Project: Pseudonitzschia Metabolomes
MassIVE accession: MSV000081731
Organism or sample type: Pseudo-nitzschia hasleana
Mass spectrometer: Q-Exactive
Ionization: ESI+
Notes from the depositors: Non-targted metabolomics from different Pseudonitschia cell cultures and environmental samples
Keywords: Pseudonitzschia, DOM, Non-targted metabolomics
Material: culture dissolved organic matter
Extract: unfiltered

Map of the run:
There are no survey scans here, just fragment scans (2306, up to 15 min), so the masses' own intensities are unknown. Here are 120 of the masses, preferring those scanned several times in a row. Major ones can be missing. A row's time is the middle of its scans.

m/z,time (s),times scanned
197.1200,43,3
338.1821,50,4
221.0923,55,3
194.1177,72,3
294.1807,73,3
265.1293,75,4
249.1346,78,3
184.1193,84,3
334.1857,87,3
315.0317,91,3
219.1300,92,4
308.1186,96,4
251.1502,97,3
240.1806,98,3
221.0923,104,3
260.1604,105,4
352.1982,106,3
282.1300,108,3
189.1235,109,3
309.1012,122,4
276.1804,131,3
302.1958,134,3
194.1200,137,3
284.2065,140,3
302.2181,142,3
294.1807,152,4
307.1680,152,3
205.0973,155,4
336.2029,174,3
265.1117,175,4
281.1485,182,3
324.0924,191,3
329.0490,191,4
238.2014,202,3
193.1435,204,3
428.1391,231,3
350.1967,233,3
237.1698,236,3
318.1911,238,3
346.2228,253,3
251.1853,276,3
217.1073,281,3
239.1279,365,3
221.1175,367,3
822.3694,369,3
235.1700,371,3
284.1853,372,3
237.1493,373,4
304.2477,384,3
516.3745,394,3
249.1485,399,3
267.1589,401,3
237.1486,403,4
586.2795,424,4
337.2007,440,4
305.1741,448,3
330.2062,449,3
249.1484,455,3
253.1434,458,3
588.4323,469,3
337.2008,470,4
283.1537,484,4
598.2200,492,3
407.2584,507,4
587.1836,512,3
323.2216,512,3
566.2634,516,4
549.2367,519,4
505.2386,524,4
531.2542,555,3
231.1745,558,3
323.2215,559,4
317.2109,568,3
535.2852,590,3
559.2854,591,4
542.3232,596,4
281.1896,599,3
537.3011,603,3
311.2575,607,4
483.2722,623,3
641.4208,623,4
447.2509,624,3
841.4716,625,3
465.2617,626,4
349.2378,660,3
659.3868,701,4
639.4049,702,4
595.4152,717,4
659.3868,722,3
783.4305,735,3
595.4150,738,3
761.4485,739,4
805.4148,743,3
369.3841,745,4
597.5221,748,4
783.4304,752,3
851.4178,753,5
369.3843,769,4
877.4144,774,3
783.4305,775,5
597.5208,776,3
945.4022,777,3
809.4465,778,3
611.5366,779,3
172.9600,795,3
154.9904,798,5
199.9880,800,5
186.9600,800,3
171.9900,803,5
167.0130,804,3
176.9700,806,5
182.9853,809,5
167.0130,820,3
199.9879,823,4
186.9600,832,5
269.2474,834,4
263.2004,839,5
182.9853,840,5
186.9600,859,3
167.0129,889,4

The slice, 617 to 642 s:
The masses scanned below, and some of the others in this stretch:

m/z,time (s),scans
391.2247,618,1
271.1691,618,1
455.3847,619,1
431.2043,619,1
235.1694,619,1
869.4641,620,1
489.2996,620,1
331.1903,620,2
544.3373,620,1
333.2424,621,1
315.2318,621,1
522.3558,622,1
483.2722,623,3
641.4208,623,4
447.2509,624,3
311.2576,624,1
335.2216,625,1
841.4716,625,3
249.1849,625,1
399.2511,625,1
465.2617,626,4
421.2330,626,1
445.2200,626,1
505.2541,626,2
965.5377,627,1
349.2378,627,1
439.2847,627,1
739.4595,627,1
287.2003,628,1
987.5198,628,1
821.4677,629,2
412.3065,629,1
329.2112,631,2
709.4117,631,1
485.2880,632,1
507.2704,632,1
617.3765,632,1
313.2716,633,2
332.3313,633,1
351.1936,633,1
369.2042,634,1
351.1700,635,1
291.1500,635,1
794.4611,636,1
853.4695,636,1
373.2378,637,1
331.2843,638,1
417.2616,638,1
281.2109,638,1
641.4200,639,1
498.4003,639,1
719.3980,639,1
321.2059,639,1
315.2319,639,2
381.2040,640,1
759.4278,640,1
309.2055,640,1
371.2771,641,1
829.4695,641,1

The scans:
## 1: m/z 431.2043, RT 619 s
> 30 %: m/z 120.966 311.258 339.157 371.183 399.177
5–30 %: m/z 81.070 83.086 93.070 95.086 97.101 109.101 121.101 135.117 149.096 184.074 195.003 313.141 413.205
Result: Mass differences fit CH4O to 399.177, C2H4O2 to 371.183. Low-mass fragments fit 149.096 C10H13O+, 135.117 C10H15+, 121.101 C9H13+, 109.101 C8H13+, 97.101 C7H13+, 95.086 C7H11+, 93.070 C7H9+, 83.086 C6H11+, 81.070 C6H9+. Formula: undetermined. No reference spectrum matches.

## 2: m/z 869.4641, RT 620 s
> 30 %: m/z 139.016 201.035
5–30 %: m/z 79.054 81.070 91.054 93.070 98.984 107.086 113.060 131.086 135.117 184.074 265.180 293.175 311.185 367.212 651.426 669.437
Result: Low-mass fragments fit 135.117 C10H15+, 131.086 C10H11+, 113.060 C6H9O2+, 107.086 C8H11+, 93.070 C7H9+, 91.054 C7H7+, 81.070 C6H9+, 79.054 C6H7+. Formula: undetermined. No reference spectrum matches.

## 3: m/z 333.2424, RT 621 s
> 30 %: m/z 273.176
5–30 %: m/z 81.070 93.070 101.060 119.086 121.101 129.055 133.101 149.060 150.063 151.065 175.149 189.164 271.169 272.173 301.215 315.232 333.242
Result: The ion is C21H33O3+.
Peaks: 333.242 C21H33O3+ precursor; 315.232 C21H31O2+ loss of H2O; 271.169 C18H23O2+; 189.164 C14H21+; 175.149 C13H19+; 149.060 C9H9O2+; 133.101 C10H13+; 129.055 C6H9O3+; 121.101 C9H13+; 119.086 C9H11+; 101.060 C5H9O2+; 93.070 C7H9+; 81.070 C6H9+

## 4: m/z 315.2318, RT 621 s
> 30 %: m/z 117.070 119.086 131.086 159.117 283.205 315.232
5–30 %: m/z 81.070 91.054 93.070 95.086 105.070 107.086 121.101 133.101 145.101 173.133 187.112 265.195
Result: Tentatively the lipid FA 20:5;O methyl ester (C21H32O3, [M+H-H2O]+).
Peaks: 315.232 C21H31O2+ precursor; 283.205 C20H27O+ loss of CH4O; 265.195 C20H25+; 187.112 C13H15O+; 173.133 C13H17+; 159.117 C12H15+; 145.101 C11H13+; 133.101 C10H13+; 131.086 C10H11+; 121.101 C9H13+; 119.086 C9H11+; 117.070 C9H9+; 107.086 C8H11+; 105.070 C8H9+; 95.086 C7H11+; 93.070 C7H9+; 91.054 C7H7+; 81.070 C6H9+

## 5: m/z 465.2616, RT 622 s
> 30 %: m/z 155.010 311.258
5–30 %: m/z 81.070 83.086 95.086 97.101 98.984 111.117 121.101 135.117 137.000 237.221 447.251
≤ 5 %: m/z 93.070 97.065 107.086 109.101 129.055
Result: Ion formula probably C22H42O8P+.
Peaks: 447.251 C22H40O7P+ loss of H2O; 311.258 C19H35O3+; 237.221 C16H29O+; 155.010 C3H8O5P+; 137.000 C3H6O4P+; 135.117 C10H15+; 121.101 C9H13+; 111.117 C8H15+; 98.984 H4O4P+; 97.101 C7H13+; 95.086 C7H11+; 93.070 C7H9+; 83.086 C6H11+; 81.070 C6H9+

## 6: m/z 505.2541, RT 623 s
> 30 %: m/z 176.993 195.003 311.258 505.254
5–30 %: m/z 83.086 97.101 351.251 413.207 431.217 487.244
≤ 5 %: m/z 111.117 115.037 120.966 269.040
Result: Lipid LPG 16:1 (C22H43O9P, [M+Na]+); chains and positions are not fixed.
Peaks: 505.254 C22H43NaO9P+ precursor; 487.244 C22H41NaO8P+ loss of H2O; 431.217 C19H37NaO7P+ loss of C3H6O2; 413.207 C19H35NaO6P+ loss of C3H8O3; 351.251 C19H36NaO4+; 311.258 C19H35O3+; 195.003 C3H9NaO6P+; 176.993 C3H7NaO5P+; 97.101 C7H13+; 83.086 C6H11+

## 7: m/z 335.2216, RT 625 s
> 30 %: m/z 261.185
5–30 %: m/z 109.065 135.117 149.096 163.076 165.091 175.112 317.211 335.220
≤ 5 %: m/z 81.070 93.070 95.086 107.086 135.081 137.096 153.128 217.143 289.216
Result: The ion is C20H31O4+.
Peaks: 335.220 C20H31O4+ precursor; 317.211 C20H29O3+ loss of H2O; 261.185 C17H25O2+ loss of C3H6O2; 175.112 C12H15O+; 165.091 C10H13O2+; 163.076 C10H11O2+; 149.096 C10H13O+; 137.096 C9H13O+; 135.117 C10H15+; 109.065 C7H9O+; 107.086 C8H11+; 93.070 C7H9+

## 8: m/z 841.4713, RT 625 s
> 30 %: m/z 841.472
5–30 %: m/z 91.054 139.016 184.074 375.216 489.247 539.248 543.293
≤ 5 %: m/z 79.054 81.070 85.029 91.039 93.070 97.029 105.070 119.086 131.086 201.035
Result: Low-mass fragments fit 131.086 C10H11+, 119.086 C9H11+, 105.070 C8H9+, 97.029 C5H5O2+, 93.070 C7H9+, 91.054 C7H7+, 91.039 C3H7O3+, 85.029 C4H5O2+, 81.070 C6H9+, 79.054 C6H7+. Formula: undetermined. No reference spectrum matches.

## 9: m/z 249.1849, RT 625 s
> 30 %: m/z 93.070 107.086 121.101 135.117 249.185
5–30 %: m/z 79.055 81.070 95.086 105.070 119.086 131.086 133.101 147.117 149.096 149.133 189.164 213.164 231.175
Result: The ion is C16H25O2+.
Peaks: 249.185 C16H25O2+ precursor; 231.175 C16H23O+ loss of H2O; 213.164 C16H21+ loss of 2 H2O; 189.164 C14H21+ loss of C2H4O2; 149.133 C11H17+; 149.096 C10H13O+; 147.117 C11H15+; 135.117 C10H15+; 133.101 C10H13+; 131.086 C10H11+; 121.101 C9H13+; 119.086 C9H11+; 107.086 C8H11+; 105.070 C8H9+; 95.086 C7H11+; 93.070 C7H9+; 81.070 C6H9+; 79.055 C6H7+

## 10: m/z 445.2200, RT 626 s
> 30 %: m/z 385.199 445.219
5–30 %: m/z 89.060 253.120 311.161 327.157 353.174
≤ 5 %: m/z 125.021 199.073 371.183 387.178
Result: Ion C23H34NaO7+, likely [M+Na]+ of C23H34O7; structure open.
Peaks: 445.219 C23H34NaO7+ precursor; 387.178 C20H28NaO6+ loss of C3H6O; 385.199 C21H30NaO5+ loss of C2H4O2; 327.157 C18H24NaO4+; 311.161 C18H24NaO3+; 253.120 C15H18NaO2+; 89.060 C4H9O2+

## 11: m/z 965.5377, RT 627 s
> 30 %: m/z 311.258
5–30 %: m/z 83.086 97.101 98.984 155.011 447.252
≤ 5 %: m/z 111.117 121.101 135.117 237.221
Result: Ion formula probably C44H87O18P2+.
Peaks: 311.258 C19H35O3+; 155.011 C3H8O5P+; 98.984 H4O4P+; 97.101 C7H13+; 83.086 C6H11+

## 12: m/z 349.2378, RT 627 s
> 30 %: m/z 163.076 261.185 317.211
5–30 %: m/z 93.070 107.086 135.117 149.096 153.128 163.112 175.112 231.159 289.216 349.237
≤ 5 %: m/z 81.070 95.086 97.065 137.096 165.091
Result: Ion C21H33O4+, likely [M+H]+ of C21H32O4; structure open.
Peaks: 349.237 C21H33O4+ precursor; 317.211 C20H29O3+ loss of CH4O; 289.216 C19H29O2+ loss of C2H4O2; 261.185 C17H25O2+ loss of C4H8O2; 231.159 C12H23O4+; 175.112 C12H15O+; 165.091 C10H13O2+; 163.112 C11H15O+; 163.076 C10H11O2+; 153.128 C10H17O+; 149.096 C10H13O+; 135.117 C10H15+; 107.086 C8H11+; 97.065 C6H9O+; 93.070 C7H9+

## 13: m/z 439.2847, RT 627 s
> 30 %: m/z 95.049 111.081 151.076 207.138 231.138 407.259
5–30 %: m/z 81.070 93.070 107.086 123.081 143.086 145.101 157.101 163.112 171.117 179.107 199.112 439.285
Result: Ion formula probably C28H39O4+.
Peaks: 439.285 C28H39O4+ precursor; 407.259 C27H35O3+ loss of CH4O; 231.138 C15H19O2+; 207.138 C13H19O2+; 199.112 C14H15O+; 179.107 C11H15O2+; 171.117 C13H15+; 163.112 C11H15O+; 157.101 C12H13+; 151.076 C9H11O2+; 145.101 C11H13+; 143.086 C11H11+; 123.081 C8H11O+; 111.081 C7H11O+; 107.086 C8H11+; 95.049 C6H7O+; 93.070 C7H9+; 81.070 C6H9+

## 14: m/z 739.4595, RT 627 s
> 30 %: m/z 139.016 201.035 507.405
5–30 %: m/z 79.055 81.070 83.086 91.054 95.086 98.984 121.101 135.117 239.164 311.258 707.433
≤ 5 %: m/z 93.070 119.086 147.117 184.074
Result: Ion formula probably C35H72KO13+. This ion alone may not settle the call.

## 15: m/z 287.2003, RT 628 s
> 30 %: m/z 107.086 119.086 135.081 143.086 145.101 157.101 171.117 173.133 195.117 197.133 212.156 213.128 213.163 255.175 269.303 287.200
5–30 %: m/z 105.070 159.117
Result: The ion is C19H27O2+.
Peaks: 287.200 C19H27O2+ precursor; 255.175 C18H23O+ loss of CH4O; 213.163 C16H21+ loss of C3H6O2; 213.128 C15H17O+ loss of C4H10O; 212.156 C16H20+•; 197.133 C15H17+ loss of C4H10O2; 173.133 C13H17+; 171.117 C13H15+; 159.117 C12H15+; 157.101 C12H13+; 145.101 C11H13+; 143.086 C11H11+; 135.081 C9H11O+; 119.086 C9H11+; 107.086 C8H11+; 105.070 C8H9+

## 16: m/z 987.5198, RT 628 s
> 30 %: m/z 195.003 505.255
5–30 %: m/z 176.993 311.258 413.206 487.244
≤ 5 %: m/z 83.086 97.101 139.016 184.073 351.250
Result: Appears at about the same time as scan 6, and together they fit one molecule, C22H43O9P, as [M+Na]+ there and [2M+Na]+ here. So this ion is probably C44H86NaO18P2+.
Peaks: 413.206 C19H35NaO6P+; 311.258 C19H35O3+; 195.003 C3H9NaO6P+; 176.993 C3H7NaO5P+

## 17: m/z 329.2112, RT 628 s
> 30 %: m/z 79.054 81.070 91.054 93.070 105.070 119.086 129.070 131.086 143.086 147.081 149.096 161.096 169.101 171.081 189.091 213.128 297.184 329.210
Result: The ion is C21H29O3+.
Peaks: 329.210 C21H29O3+ precursor; 297.184 C20H25O2+ loss of CH4O; 213.128 C15H17O+; 189.091 C12H13O2+; 171.081 C12H11O+; 169.101 C13H13+; 161.096 C11H13O+; 149.096 C10H13O+; 147.081 C10H11O+; 143.086 C11H11+; 131.086 C10H11+; 129.070 C10H9+; 119.086 C9H11+; 105.070 C8H9+; 93.070 C7H9+; 91.054 C7H7+; 81.070 C6H9+; 79.054 C6H7+

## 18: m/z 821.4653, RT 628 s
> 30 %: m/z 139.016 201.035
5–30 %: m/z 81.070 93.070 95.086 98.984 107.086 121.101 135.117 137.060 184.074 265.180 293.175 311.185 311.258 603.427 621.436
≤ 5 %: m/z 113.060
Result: Low-mass fragments fit 135.117 C10H15+, 121.101 C9H13+, 107.086 C8H11+, 95.086 C7H11+, 93.070 C7H9+, 81.070 C6H9+. Formula: undetermined. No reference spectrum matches.

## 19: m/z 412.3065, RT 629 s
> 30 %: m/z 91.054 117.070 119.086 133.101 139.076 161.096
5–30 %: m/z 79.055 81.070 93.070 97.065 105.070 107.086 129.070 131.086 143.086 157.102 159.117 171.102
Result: The ion is C23H42NO5+.
Peaks: 171.102 C9H15O3+; 161.096 C11H13O+; 159.117 C12H15+; 157.102 C12H13+; 143.086 C11H11+; 139.076 C8H11O2+; 133.101 C10H13+; 131.086 C10H11+; 129.070 C10H9+; 119.086 C9H11+; 117.070 C9H9+; 107.086 C8H11+; 105.070 C8H9+; 97.065 C6H9O+; 93.070 C7H9+; 91.054 C7H7+; 81.070 C6H9+; 79.055 C6H7+

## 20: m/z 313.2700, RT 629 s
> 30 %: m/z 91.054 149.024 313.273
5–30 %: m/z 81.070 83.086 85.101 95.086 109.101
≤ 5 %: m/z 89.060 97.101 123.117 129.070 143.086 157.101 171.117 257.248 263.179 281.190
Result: Low-mass fragments fit 109.101 C8H13+, 95.086 C7H11+, 91.054 C7H7+, 85.101 C6H13+, 83.086 C6H11+, 81.070 C6H9+. Formula: undetermined. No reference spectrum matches.

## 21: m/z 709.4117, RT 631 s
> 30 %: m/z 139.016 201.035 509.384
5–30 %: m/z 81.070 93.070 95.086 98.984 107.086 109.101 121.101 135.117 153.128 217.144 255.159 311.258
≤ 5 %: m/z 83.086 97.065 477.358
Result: Low-mass fragments fit 153.128 C10H17O+, 135.117 C10H15+, 121.101 C9H13+, 109.101 C8H13+, 107.086 C8H11+, 95.086 C7H11+, 93.070 C7H9+, 81.070 C6H9+. Formula: undetermined. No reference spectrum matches.

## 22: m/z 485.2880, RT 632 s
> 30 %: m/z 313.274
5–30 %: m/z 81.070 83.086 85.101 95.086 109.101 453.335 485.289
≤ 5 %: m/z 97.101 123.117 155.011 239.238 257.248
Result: Level 3: C22H45O9P | [M+H]+ | LPG 16:0 or isomer. Branching and the place of the chain on the backbone are not determined.
Peaks: 485.289 C22H46O9P+ precursor; 313.274 C19H37O3+; 257.248 C16H33O2+; 239.238 C16H31O+; 155.011 C3H8O5P+; 109.101 C8H13+

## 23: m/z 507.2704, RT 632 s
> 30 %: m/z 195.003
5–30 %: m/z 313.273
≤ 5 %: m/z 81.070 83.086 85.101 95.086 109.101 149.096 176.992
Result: Appears at about the same time as scan 22, and together they fit one molecule, C22H45O9P, as [M+H]+ there and [M+Na]+ here. Likely the lipid LPG 16:0 (C22H45O9P, [M+Na]+).
Peaks: 313.273 C19H37O3+; 195.003 C3H9NaO6P+; 176.992 C3H7NaO5P+; 149.096 C10H13O+; 95.086 C7H11+

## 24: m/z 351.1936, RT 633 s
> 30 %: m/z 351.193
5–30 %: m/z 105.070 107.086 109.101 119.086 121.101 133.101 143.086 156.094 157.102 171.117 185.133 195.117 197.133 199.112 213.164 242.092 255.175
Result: The ion is C21H28NaO3+. This ion alone may not settle the call.
Peaks: 351.193 C21H28NaO3+ precursor; 255.175 C18H23O+ loss of C3H5NaO2; 242.092 C13H15NaO3+•; 213.164 C16H21+; 199.112 C14H15O+; 197.133 C15H17+; 195.117 C15H15+; 185.133 C14H17+; 171.117 C13H15+; 157.102 C12H13+; 156.094 C12H12+•; 143.086 C11H11+; 133.101 C10H13+; 121.101 C9H13+; 119.086 C9H11+; 109.101 C8H13+; 107.086 C8H11+; 105.070 C8H9+

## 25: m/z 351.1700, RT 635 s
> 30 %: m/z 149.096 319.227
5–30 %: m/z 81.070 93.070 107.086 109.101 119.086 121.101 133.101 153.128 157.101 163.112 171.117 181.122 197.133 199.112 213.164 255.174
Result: Low-mass fragments fit 171.117 C13H15+, 163.112 C11H15O+, 157.101 C12H13+, 153.128 C10H17O+, 149.096 C10H13O+, 133.101 C10H13+, 121.101 C9H13+, 119.086 C9H11+, 109.101 C8H13+, 107.086 C8H11+, 93.070 C7H9+, 81.070 C6H9+. Formula: undetermined. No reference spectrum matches.

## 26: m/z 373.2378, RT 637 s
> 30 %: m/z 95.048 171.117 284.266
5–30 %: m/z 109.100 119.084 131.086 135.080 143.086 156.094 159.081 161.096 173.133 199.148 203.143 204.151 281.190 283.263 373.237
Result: The ion is C23H33O4+.
Peaks: 373.237 C23H33O4+ precursor; 281.190 C20H25O+ loss of C3H8O3; 204.151 C14H20O+•; 203.143 C14H19O+; 199.148 C15H19+; 173.133 C13H17+; 171.117 C13H15+; 161.096 C11H13O+; 159.081 C11H11O+; 156.094 C12H12+•; 143.086 C11H11+; 135.080 C9H11O+; 131.086 C10H11+

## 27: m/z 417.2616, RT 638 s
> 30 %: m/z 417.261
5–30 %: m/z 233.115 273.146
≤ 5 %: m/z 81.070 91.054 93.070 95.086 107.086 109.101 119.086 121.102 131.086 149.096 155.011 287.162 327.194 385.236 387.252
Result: Ion C23H38NaO5+, likely [M+Na]+ of C23H38O5; structure open.
Peaks: 417.261 C23H38NaO5+ precursor; 387.252 C22H36NaO4+ loss of CH2O; 385.236 C22H34NaO4+ loss of CH4O; 327.194 C19H28NaO3+ loss of C4H10O2; 287.162 C16H24NaO3+; 273.146 C15H22NaO3+; 233.115 C12H18NaO3+; 149.096 C10H13O+; 131.086 C10H11+; 121.102 C9H13+; 119.086 C9H11+; 109.101 C8H13+; 107.086 C8H11+; 95.086 C7H11+; 93.070 C7H9+; 91.054 C7H7+; 81.070 C6H9+

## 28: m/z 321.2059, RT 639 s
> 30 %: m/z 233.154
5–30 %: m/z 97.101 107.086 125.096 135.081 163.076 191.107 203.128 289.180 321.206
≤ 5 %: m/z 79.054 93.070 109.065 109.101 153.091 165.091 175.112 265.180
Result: Ion C19H29O4+, likely [M+H]+ of C19H28O4; structure open.
Peaks: 321.206 C19H29O4+ precursor; 289.180 C18H25O3+ loss of CH4O; 233.154 C15H21O2+ loss of C4H8O2; 203.128 C10H19O4+; 191.107 C12H15O2+; 165.091 C10H13O2+; 163.076 C10H11O2+; 135.081 C9H11O+; 125.096 C8H13O+; 107.086 C8H11+; 97.101 C7H13+

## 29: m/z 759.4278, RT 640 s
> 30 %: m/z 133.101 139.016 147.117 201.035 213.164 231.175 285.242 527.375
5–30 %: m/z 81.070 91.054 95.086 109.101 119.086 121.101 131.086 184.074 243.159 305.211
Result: Low-mass fragments fit 147.117 C11H15+, 133.101 C10H13+, 131.086 C10H11+, 121.101 C9H13+, 119.086 C9H11+, 109.101 C8H13+, 95.086 C7H11+, 91.054 C7H7+, 81.070 C6H9+. Formula: undetermined. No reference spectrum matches.

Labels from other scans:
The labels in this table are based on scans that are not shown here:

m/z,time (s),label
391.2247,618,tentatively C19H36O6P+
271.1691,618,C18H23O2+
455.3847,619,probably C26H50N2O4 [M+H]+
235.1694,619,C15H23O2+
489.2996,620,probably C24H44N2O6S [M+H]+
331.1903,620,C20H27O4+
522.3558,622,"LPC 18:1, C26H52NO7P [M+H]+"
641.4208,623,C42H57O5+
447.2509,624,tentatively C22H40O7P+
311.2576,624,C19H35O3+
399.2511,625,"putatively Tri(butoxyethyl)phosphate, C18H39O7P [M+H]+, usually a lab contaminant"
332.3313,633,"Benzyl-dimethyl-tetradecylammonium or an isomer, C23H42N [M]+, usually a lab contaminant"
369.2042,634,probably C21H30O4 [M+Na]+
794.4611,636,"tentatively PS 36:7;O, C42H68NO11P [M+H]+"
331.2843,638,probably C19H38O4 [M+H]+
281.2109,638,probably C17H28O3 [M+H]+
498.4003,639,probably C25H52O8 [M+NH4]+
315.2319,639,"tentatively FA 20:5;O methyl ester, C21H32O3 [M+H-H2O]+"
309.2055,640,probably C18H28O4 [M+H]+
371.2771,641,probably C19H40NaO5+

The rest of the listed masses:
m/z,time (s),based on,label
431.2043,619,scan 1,no label
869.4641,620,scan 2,no label
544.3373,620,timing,probably [M+Na]+ of the molecule that gives 522.3558 (LPC 18:1)
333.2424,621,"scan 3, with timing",probably [M+H]+ of the molecule that gives 315.2318 (tentatively FA 20:5;O methyl ester)
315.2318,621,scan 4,"tentatively FA 20:5;O methyl ester, C21H32O3 [M+H-H2O]+"
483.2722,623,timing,probably [M+H]+ of the molecule that gives 505.2541 (LPG 16:1)
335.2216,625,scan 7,C20H31O4+
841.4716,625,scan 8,no label
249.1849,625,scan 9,C16H25O2+
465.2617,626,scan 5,tentatively C22H42O8P+
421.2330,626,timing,"probably [M+Na]+ of the molecule that gives 399.2511 (putatively Tri(butoxyethyl)phosphate), usually a lab contaminant"
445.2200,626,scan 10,probably C23H34O7 [M+Na]+
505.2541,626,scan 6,"LPG 16:1, C22H43O9P [M+Na]+"
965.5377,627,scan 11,tentatively C44H87O18P2+
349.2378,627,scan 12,probably C21H32O4 [M+H]+
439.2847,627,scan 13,tentatively C28H39O4+
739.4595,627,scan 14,tentatively C35H72KO13+
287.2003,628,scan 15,C19H27O2+
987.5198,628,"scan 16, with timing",probably [2M+Na]+ of the molecule that gives 505.2541 (LPG 16:1)
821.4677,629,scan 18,no label
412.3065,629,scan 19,C23H42NO5+
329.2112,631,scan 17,C21H29O3+
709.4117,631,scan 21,no label
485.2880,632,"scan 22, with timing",probably [M+H]+ of the molecule that gives 507.2704 (likely LPG 16:0)
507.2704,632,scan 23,"likely LPG 16:0, C22H45O9P [M+Na]+"
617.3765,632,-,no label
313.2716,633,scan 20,no label
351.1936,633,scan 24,probably C21H28NaO3+
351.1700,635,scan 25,no label
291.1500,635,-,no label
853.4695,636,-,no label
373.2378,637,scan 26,C23H33O4+
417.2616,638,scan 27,probably C23H38O5 [M+Na]+
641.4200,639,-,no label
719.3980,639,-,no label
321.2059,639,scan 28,probably C19H28O4 [M+H]+
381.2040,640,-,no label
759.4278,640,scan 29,no label
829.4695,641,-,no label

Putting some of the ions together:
- At 621 s, 2 masses probably come from one molecule, tentatively FA 20:5;O methyl ester (C21H32O3): 315.2318 [M+H-H2O]+ and 333.2424 [M+H]+.
- At 622 s, 2 masses probably come from one molecule, LPC 18:1 (C26H52NO7P): 522.3558 [M+H]+ and 544.3373 [M+Na]+.
- At 625 s, 2 masses probably come from one molecule, putatively Tri(butoxyethyl)phosphate (C18H39O7P), usually a lab contaminant: 399.2511 [M+H]+ and 421.2330 [M+Na]+.
- At 626 s, 3 masses probably come from one molecule, LPG 16:1 (C22H43O9P): 505.2541 [M+Na]+, 483.2722 [M+H]+ and 987.5198 [2M+Na]+.
- At 632 s, 2 masses probably come from one molecule, likely LPG 16:0 (C22H45O9P): 507.2704 [M+Na]+ and 485.2880 [M+H]+.